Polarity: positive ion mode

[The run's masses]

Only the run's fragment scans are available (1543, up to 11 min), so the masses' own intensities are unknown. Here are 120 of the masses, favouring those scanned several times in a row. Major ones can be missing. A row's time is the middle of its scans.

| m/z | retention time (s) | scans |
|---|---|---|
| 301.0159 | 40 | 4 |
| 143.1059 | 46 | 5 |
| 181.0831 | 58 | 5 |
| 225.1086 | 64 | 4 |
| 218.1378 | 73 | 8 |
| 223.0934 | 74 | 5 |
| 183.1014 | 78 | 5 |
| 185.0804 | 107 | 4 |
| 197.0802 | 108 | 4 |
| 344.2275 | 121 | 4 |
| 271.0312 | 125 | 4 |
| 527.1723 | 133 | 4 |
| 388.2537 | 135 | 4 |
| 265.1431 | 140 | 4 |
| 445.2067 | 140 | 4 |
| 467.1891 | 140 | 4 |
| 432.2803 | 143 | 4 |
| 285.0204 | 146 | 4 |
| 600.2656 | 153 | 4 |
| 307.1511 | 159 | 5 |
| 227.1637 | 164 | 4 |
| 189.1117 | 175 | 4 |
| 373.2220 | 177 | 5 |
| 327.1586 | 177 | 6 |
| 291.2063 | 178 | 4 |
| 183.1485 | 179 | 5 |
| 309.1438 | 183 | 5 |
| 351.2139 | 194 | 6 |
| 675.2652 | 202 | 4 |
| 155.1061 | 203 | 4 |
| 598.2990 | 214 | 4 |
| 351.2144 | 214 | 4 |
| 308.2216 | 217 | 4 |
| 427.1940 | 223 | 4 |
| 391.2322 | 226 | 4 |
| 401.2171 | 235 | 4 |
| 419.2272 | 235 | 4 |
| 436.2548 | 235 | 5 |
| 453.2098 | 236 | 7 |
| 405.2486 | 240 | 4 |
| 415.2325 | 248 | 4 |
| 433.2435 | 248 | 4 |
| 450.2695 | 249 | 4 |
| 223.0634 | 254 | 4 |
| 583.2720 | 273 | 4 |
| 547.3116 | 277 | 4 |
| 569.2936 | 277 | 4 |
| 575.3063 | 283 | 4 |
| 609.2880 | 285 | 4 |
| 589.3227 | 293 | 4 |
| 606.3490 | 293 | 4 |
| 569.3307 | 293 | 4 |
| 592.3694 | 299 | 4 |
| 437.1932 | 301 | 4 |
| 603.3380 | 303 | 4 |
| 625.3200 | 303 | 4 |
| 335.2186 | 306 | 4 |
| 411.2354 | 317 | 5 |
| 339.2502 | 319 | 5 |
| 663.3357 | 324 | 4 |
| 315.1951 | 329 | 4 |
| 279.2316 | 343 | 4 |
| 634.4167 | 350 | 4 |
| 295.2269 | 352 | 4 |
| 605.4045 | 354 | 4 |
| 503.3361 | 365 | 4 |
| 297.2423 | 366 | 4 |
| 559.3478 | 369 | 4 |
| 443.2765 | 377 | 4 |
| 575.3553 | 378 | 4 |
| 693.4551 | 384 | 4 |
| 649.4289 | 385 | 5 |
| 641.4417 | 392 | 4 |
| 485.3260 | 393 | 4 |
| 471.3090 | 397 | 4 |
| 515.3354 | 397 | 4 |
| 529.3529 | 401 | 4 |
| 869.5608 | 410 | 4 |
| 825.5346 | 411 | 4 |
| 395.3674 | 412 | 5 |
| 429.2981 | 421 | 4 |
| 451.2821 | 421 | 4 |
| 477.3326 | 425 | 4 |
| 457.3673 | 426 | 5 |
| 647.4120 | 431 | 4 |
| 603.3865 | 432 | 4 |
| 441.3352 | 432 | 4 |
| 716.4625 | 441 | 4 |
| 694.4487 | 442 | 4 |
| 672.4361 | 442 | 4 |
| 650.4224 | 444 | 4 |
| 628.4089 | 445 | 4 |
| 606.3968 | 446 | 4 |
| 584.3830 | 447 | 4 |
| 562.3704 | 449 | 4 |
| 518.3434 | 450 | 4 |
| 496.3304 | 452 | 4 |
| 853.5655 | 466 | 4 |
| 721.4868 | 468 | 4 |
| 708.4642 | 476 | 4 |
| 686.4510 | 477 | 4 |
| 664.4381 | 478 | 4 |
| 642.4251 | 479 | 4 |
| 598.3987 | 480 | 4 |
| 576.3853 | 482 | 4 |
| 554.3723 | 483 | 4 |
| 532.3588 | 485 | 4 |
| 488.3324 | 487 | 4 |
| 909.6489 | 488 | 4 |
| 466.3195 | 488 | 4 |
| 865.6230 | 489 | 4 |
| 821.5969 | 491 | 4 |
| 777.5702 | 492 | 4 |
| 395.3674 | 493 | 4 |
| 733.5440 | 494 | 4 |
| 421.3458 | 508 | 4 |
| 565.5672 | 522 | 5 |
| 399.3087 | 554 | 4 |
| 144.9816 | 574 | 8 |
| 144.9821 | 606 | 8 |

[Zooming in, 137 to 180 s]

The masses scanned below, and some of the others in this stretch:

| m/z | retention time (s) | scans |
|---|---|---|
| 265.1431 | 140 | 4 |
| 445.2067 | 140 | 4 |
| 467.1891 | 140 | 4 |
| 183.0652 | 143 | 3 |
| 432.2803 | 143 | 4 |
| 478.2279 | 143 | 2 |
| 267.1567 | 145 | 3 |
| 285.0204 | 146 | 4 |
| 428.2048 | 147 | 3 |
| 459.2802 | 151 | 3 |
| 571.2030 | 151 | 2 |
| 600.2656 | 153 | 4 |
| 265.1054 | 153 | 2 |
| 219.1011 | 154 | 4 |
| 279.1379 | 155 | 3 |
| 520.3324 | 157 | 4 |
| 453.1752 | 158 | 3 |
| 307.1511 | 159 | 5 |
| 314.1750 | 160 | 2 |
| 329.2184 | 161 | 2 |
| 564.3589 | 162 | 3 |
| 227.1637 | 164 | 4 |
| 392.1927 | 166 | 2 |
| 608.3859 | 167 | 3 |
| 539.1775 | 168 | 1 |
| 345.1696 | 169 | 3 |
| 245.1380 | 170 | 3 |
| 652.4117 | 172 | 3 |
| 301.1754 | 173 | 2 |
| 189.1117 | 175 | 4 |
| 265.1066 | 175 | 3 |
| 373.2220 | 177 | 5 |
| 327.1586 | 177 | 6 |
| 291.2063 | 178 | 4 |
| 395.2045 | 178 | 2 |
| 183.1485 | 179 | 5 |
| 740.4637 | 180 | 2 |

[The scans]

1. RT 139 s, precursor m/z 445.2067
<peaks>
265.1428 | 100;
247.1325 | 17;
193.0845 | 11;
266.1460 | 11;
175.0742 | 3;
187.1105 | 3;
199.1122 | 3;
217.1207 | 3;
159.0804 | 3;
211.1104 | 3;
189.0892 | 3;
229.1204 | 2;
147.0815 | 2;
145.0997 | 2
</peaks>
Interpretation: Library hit: CC(C=CC1(O)C2(C)COC1(C)CC(OC1OC(CO)C(O)C(O)C1O)C2)=CC(=O)O; C21H32O10; [M+H]+. No standard was run, so an isomer is possible.
Peak assignments: 265.1428 = C15H21O4+; 247.1325 = C15H19O3+; 199.1122 = C14H15O+; 187.1105 = C13H15O+

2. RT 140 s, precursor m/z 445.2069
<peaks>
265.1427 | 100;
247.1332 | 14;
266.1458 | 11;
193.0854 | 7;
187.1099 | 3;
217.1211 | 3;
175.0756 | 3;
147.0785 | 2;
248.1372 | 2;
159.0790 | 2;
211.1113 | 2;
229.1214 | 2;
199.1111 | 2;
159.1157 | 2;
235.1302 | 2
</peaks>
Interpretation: Level 2: C21H32O10 | [M+H]+ | CC(C=CC1(O)C2(C)COC1(C)CC(OC1OC(CO)C(O)C(O)C1O)C2)=CC(=O)O Isomers are not excluded.
Peak assignments: 265.1427 = C15H21O4+; 247.1332 = C15H19O3+; 229.1214 = C15H17O2+; 217.1211 = C14H17O2+; 211.1113 = C15H15O+; 199.1111 = C14H15O+; 193.0854 = C11H13O3+

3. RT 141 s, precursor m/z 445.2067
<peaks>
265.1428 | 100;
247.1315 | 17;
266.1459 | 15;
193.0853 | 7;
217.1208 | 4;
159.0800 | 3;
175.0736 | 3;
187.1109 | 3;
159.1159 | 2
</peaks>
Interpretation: C21H32O10, [M+H]+, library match (level 2). SMILES OC1C(OC2CC3(C)COC(C)(C2)C3(O)C=CC(C)=CC(=O)O)OC(CO)C(O)C1O Stereochemistry is not determined.
Peak assignments: 265.1428 = C15H21O4+; 247.1315 = C15H19O3+; 193.0853 = C11H13O3+; 187.1109 = C13H15O+

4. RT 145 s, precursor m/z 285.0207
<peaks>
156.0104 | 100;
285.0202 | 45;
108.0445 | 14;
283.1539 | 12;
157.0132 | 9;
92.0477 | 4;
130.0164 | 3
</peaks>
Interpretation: Neutral formula C10H9ClN4O2S ([M+H]+); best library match Sulfachloropyridazine, SMILES c1(S(=O)(=O)Nc2ccc(Cl)nn2)ccc(N)cc1. Ambiguous: Sulfaclozine (Nc1ccc(S(=O)(=O)Nc2cncc(Cl)n2)cc1) fits too.
Peak assignments: 285.0202 = precursor; 156.0104 = C6H6NO2S+; 130.0164 = C4H5ClN3+; 108.0445 = C6H6NO+

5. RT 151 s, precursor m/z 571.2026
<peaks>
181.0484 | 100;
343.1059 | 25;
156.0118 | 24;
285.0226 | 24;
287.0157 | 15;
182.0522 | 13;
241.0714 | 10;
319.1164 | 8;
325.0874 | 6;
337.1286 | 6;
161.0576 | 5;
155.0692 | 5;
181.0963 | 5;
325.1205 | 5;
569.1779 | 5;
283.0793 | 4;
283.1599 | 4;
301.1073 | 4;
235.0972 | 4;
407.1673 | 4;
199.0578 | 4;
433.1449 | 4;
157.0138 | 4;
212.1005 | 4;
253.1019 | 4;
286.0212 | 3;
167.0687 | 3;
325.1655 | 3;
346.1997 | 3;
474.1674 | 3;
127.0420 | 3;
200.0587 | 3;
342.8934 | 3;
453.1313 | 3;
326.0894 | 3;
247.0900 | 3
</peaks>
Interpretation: C26H35O14+; most likely C26H34O14 as [M+H]+. No structure assigned.
Peak assignments: 337.1286 = C17H21O7+; 319.1164 = C17H19O6+; 285.0226 = C11H9O9+; 181.0484 = C9H9O4+; 155.0692 = C8H11O3+

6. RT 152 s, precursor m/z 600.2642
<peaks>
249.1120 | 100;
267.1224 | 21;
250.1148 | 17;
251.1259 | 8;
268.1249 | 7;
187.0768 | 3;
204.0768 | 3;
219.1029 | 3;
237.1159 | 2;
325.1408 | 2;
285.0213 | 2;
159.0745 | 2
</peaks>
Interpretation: [M+NH4]+ of C28H38O13. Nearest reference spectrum Lyoniresinol 9'-glucoside, COc1cc(C2c3c(cc(OC)c(O)c3OC)CC(CO)C2COC2OC(CO)C(O)C(O)C2O)cc(OC)c1O; the fit is partial, so an isomer is as likely. Could also be COc1cc(C2c3cc(OC)c(OC4OC(CO)C(O)C(O)C4O)c(OC)c3CC(CO)C2CO)cc(OC)c1O.
Peak assignments: 267.1224 = C14H19O5+; 249.1120 = C14H17O4+

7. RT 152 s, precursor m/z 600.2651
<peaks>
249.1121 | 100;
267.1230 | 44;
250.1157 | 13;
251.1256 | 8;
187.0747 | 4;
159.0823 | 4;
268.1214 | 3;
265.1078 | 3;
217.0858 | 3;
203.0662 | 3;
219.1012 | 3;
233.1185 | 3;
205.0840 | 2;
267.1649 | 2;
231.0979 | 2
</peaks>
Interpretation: Formula C28H38O13, ion [M+NH4]+. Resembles Lyoniresinol 9'-glucoside (COc1cc(C2c3c(cc(OC)c(O)c3OC)CC(CO)C2COC2OC(CO)C(O)C(O)C2O)cc(OC)c1O) but not peak for peak; possibly an isomer. The isomer COc1cc(C2c3c(cc(OC)c(O)c3OC)CC(COC3OC(CO)C(O)C(O)C3O)C2CO)cc(OC)c1O fits about as well.
Peak assignments: 267.1230 = C14H19O5+; 249.1121 = C14H17O4+; 219.1012 = C13H15O3+; 187.0747 = C12H11O2+

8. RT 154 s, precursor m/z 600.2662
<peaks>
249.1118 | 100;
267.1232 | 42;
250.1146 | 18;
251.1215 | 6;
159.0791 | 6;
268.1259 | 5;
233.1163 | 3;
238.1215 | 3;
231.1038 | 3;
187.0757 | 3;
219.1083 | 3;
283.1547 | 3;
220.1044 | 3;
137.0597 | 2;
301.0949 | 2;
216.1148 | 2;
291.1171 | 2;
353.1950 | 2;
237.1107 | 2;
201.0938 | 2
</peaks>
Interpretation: Tentative: Lyoniresinol 9'-glucoside (C28H38O13, [M+NH4]+), C1(O)C(CO)OC(OCC2C(CO)Cc3cc(OC)c(O)c(OC)c3C2c2cc(OC)c(O)c(OC)c2)C(O)C1O, or a close isomer. The isomer COc1cc(C2c3cc(OC)c(OC4OC(CO)C(O)C(O)C4O)c(OC)c3CC(CO)C2CO)cc(OC)c1O fits about as well.
Peak assignments: 267.1232 = C14H19O5+; 249.1118 = C14H17O4+; 237.1107 = C13H17O4+; 233.1163 = C14H17O3+; 187.0757 = C12H11O2+; 137.0597 = C8H9O2+

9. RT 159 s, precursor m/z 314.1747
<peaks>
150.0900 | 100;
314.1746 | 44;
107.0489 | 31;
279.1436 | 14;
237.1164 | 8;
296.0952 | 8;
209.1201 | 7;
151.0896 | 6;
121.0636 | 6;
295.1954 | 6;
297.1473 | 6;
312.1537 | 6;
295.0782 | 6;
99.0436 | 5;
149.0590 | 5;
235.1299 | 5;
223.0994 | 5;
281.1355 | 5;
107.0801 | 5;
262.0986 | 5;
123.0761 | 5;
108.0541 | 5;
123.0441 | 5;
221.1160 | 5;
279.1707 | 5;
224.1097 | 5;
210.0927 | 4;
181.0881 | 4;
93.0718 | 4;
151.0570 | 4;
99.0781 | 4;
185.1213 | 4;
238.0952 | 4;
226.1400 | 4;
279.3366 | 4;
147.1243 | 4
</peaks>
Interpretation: The ion is C19H24NO3+.

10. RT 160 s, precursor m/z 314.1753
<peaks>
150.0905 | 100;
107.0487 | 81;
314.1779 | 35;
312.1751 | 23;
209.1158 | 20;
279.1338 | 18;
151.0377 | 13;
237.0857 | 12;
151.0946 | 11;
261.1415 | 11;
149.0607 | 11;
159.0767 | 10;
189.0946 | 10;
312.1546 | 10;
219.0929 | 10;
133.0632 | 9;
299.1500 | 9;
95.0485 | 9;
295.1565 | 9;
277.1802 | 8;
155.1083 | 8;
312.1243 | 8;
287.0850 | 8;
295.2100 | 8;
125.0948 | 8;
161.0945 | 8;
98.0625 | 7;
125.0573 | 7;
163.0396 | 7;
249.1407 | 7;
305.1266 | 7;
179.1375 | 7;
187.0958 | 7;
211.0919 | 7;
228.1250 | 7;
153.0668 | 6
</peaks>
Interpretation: The ion is C19H24NO3+.
Peak assignments: 314.1779 = precursor; 163.0396 = C9H7O3+; 151.0377 = C8H7O3+; 150.0905 = C9H12NO+; 107.0487 = C7H7O+; 95.0485 = C6H7O+

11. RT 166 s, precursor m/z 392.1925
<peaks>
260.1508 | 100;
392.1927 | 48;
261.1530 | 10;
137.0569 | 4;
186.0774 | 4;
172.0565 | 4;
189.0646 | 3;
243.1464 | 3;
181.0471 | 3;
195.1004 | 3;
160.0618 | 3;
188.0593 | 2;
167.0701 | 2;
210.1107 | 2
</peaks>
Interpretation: C18H26N5O5+; most likely C18H25N5O5 as [M+H]+. No structure assigned.
Ranked candidates for C18H25N5O5 [M+H]+: CCCCCC(O)c1cnc2c3ncn(C4OC(CO)C(O)C4O)c3ncn12 (in silico): 0.19; CCCCCC(O)C#Cc1nc(N)c2ncn(C3OC(CO)C(O)C3O)c2n1: 0.12; other: 0.69
Peak assignments: 392.1927 = precursor; 260.1508 = C13H18N5O+; 186.0774 = C9H8N5+

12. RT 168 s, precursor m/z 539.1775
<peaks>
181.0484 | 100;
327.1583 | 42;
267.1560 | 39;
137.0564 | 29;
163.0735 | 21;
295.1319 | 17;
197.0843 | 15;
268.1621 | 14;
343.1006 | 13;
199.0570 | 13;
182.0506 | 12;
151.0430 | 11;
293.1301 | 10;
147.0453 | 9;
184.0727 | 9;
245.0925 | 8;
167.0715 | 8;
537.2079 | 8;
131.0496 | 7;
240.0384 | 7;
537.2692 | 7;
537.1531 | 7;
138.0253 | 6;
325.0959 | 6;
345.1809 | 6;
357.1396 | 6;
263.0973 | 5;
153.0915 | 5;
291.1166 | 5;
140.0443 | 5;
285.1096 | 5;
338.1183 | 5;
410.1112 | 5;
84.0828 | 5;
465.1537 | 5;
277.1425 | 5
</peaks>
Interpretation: C25H31O13+; most likely C25H30O13 as [M+H]+. No structure assigned. Class: Tannins. This scan alone may not settle the call.
Ranked candidates for C25H30O13 [M+H]+: COc1cc(C(=O)CCO)ccc1OC1OC(COC(=O)c2cc(OC)c(O)c(OC)c2)C(O)C(O)C1O (in silico): 0.08; COc1cc(C(=O)CCOC2OC(COC(=O)c3cc(OC)c(O)c(OC)c3)C(O)C(O)C2O)ccc1O (in silico): 0.03; other: 0.89
Peak assignments: 357.1396 = C13H25O11+; 343.1006 = C15H19O9+; 327.1583 = C20H23O4+; 295.1319 = C19H19O3+; 291.1166 = C23H15+; 277.1425 = C16H21O4+; 181.0484 = C9H9O4+; 153.0915 = C9H13O2+; 131.0496 = C9H7O+

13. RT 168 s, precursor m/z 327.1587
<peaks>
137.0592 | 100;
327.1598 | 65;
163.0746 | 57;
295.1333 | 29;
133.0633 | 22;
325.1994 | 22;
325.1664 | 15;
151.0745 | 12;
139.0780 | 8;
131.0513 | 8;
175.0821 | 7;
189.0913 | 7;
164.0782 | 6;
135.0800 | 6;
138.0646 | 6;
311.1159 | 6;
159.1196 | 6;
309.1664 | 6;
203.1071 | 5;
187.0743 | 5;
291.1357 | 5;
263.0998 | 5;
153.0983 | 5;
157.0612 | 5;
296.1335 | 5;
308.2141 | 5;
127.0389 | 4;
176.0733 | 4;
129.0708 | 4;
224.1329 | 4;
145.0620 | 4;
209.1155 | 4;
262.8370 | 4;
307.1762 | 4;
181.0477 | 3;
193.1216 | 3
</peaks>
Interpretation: The ion is C20H23O4+. May be an in-source fragment.
Peak assignments: 327.1598 = precursor; 295.1333 = C19H19O3+ (CH4O lost); 203.1071 = C13H15O2+; 189.0913 = C12H13O2+; 187.0743 = C12H11O2+; 163.0746 = C10H11O2+; 151.0745 = C9H11O2+; 137.0592 = C8H9O2+; 135.0800 = C9H11O+; 127.0389 = C6H7O3+

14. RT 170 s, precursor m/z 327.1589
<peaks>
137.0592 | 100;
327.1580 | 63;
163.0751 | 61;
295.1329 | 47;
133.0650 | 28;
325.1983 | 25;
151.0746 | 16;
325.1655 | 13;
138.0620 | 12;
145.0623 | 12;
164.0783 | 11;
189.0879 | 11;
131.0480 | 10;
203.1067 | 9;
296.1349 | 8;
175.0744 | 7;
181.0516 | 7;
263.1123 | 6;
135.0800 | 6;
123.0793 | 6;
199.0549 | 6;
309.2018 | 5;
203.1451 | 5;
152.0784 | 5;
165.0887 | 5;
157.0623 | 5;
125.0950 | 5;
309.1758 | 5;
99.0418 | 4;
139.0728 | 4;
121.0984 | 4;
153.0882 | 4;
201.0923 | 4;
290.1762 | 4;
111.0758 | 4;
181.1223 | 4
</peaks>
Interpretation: The ion is C20H23O4+. May be an in-source fragment.
Peak assignments: 327.1580 = precursor; 295.1329 = C19H19O3+ (CH4O lost); 203.1067 = C13H15O2+; 175.0744 = C11H11O2+; 163.0751 = C10H11O2+; 151.0746 = C9H11O2+; 137.0592 = C8H9O2+; 135.0800 = C9H11O+; 133.0650 = C9H9O+; 131.0480 = C9H7O+; 125.0950 = C8H13O+; 123.0793 = C8H11O+

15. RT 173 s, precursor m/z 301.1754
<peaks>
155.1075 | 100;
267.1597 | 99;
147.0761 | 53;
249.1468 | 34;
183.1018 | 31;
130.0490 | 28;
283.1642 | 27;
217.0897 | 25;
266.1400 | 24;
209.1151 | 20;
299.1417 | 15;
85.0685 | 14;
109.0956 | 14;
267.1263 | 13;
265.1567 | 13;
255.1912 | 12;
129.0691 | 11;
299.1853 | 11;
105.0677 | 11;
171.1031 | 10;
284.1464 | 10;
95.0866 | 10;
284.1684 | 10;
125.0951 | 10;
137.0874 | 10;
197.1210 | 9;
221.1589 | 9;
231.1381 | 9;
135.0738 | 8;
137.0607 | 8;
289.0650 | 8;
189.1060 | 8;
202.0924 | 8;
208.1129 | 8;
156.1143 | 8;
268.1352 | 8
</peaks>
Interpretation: C14H25N2O5+; most likely C14H24N2O5 as [M+H]+. No structure assigned.

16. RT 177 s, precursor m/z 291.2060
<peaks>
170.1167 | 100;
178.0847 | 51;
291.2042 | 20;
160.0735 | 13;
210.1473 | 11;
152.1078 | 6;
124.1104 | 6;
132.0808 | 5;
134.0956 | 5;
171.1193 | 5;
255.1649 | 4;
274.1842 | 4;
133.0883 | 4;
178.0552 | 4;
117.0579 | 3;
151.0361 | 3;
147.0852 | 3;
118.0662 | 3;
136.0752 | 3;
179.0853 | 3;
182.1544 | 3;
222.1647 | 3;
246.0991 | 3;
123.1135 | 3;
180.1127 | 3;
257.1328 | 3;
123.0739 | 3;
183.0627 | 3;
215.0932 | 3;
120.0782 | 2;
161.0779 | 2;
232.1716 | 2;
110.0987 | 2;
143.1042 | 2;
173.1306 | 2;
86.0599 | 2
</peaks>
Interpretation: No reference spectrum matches. Formula: undetermined. By mass alone: 134.0956 C9H12N+, 132.0808 C9H10N+.

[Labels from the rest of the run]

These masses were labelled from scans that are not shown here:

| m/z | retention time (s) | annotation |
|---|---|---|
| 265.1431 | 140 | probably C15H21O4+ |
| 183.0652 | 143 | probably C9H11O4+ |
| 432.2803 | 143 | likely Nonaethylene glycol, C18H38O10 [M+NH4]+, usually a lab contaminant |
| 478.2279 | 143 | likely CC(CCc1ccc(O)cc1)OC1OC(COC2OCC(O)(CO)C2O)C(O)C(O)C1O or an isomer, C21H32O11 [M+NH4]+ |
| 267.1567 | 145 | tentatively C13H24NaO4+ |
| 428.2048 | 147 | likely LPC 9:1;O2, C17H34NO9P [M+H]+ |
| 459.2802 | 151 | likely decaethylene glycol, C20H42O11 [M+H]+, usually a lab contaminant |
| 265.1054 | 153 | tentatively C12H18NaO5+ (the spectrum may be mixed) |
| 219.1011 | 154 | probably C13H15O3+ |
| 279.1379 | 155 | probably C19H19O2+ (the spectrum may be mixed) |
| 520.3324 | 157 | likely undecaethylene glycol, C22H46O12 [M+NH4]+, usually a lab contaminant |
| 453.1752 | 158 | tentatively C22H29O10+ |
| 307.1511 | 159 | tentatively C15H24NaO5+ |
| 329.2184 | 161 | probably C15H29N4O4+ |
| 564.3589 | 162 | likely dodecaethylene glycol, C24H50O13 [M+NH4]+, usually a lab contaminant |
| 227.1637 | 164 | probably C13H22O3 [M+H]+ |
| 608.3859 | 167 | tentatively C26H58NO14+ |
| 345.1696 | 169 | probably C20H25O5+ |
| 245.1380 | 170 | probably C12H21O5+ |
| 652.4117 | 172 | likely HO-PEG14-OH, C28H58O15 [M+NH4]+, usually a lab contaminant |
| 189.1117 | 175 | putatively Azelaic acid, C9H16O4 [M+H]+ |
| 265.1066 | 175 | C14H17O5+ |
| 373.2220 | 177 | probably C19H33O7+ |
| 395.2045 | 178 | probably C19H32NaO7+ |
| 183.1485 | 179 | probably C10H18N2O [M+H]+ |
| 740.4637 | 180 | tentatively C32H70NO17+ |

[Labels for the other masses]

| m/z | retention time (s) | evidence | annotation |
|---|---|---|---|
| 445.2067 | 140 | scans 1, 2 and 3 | putatively CC(C=CC1(O)C2(C)COC1(C)CC(OC1OC(CO)C(O)C(O)C1O)C2)=CC(=O)O or an isomer, C21H32O10 [M+H]+ |
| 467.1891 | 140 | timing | probably [M+Na]+ of the molecule that gives 445.2067 (C21H32O10) |
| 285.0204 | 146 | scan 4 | putatively Sulfachloropyridazine or an isomer, C10H9ClN4O2S [M+H]+, often an added standard |
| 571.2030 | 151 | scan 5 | probably C26H34O14 [M+H]+ |
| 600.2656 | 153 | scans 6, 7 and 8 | tentatively Lyoniresinol 9'-glucoside or an isomer, C28H38O13 [M+NH4]+ |
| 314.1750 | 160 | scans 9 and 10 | probably C19H24NO3+ |
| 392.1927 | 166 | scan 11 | probably C18H25N5O5 [M+H]+ |
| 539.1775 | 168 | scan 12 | probably C25H30O13 [M+H]+ |
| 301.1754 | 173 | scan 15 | probably C14H24N2O5 [M+H]+ |
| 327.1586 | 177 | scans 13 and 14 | C20H23O4+ |
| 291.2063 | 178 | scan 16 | unknown |

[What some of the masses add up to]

- At 140 s, 2 masses probably come from one molecule, putatively CC(C=CC1(O)C2(C)COC1(C)CC(OC1OC(CO)C(O)C(O)C1O)C2)=CC(=O)O or an isomer (C21H32O10): 445.2067 [M+H]+ and 467.1891 [M+Na]+.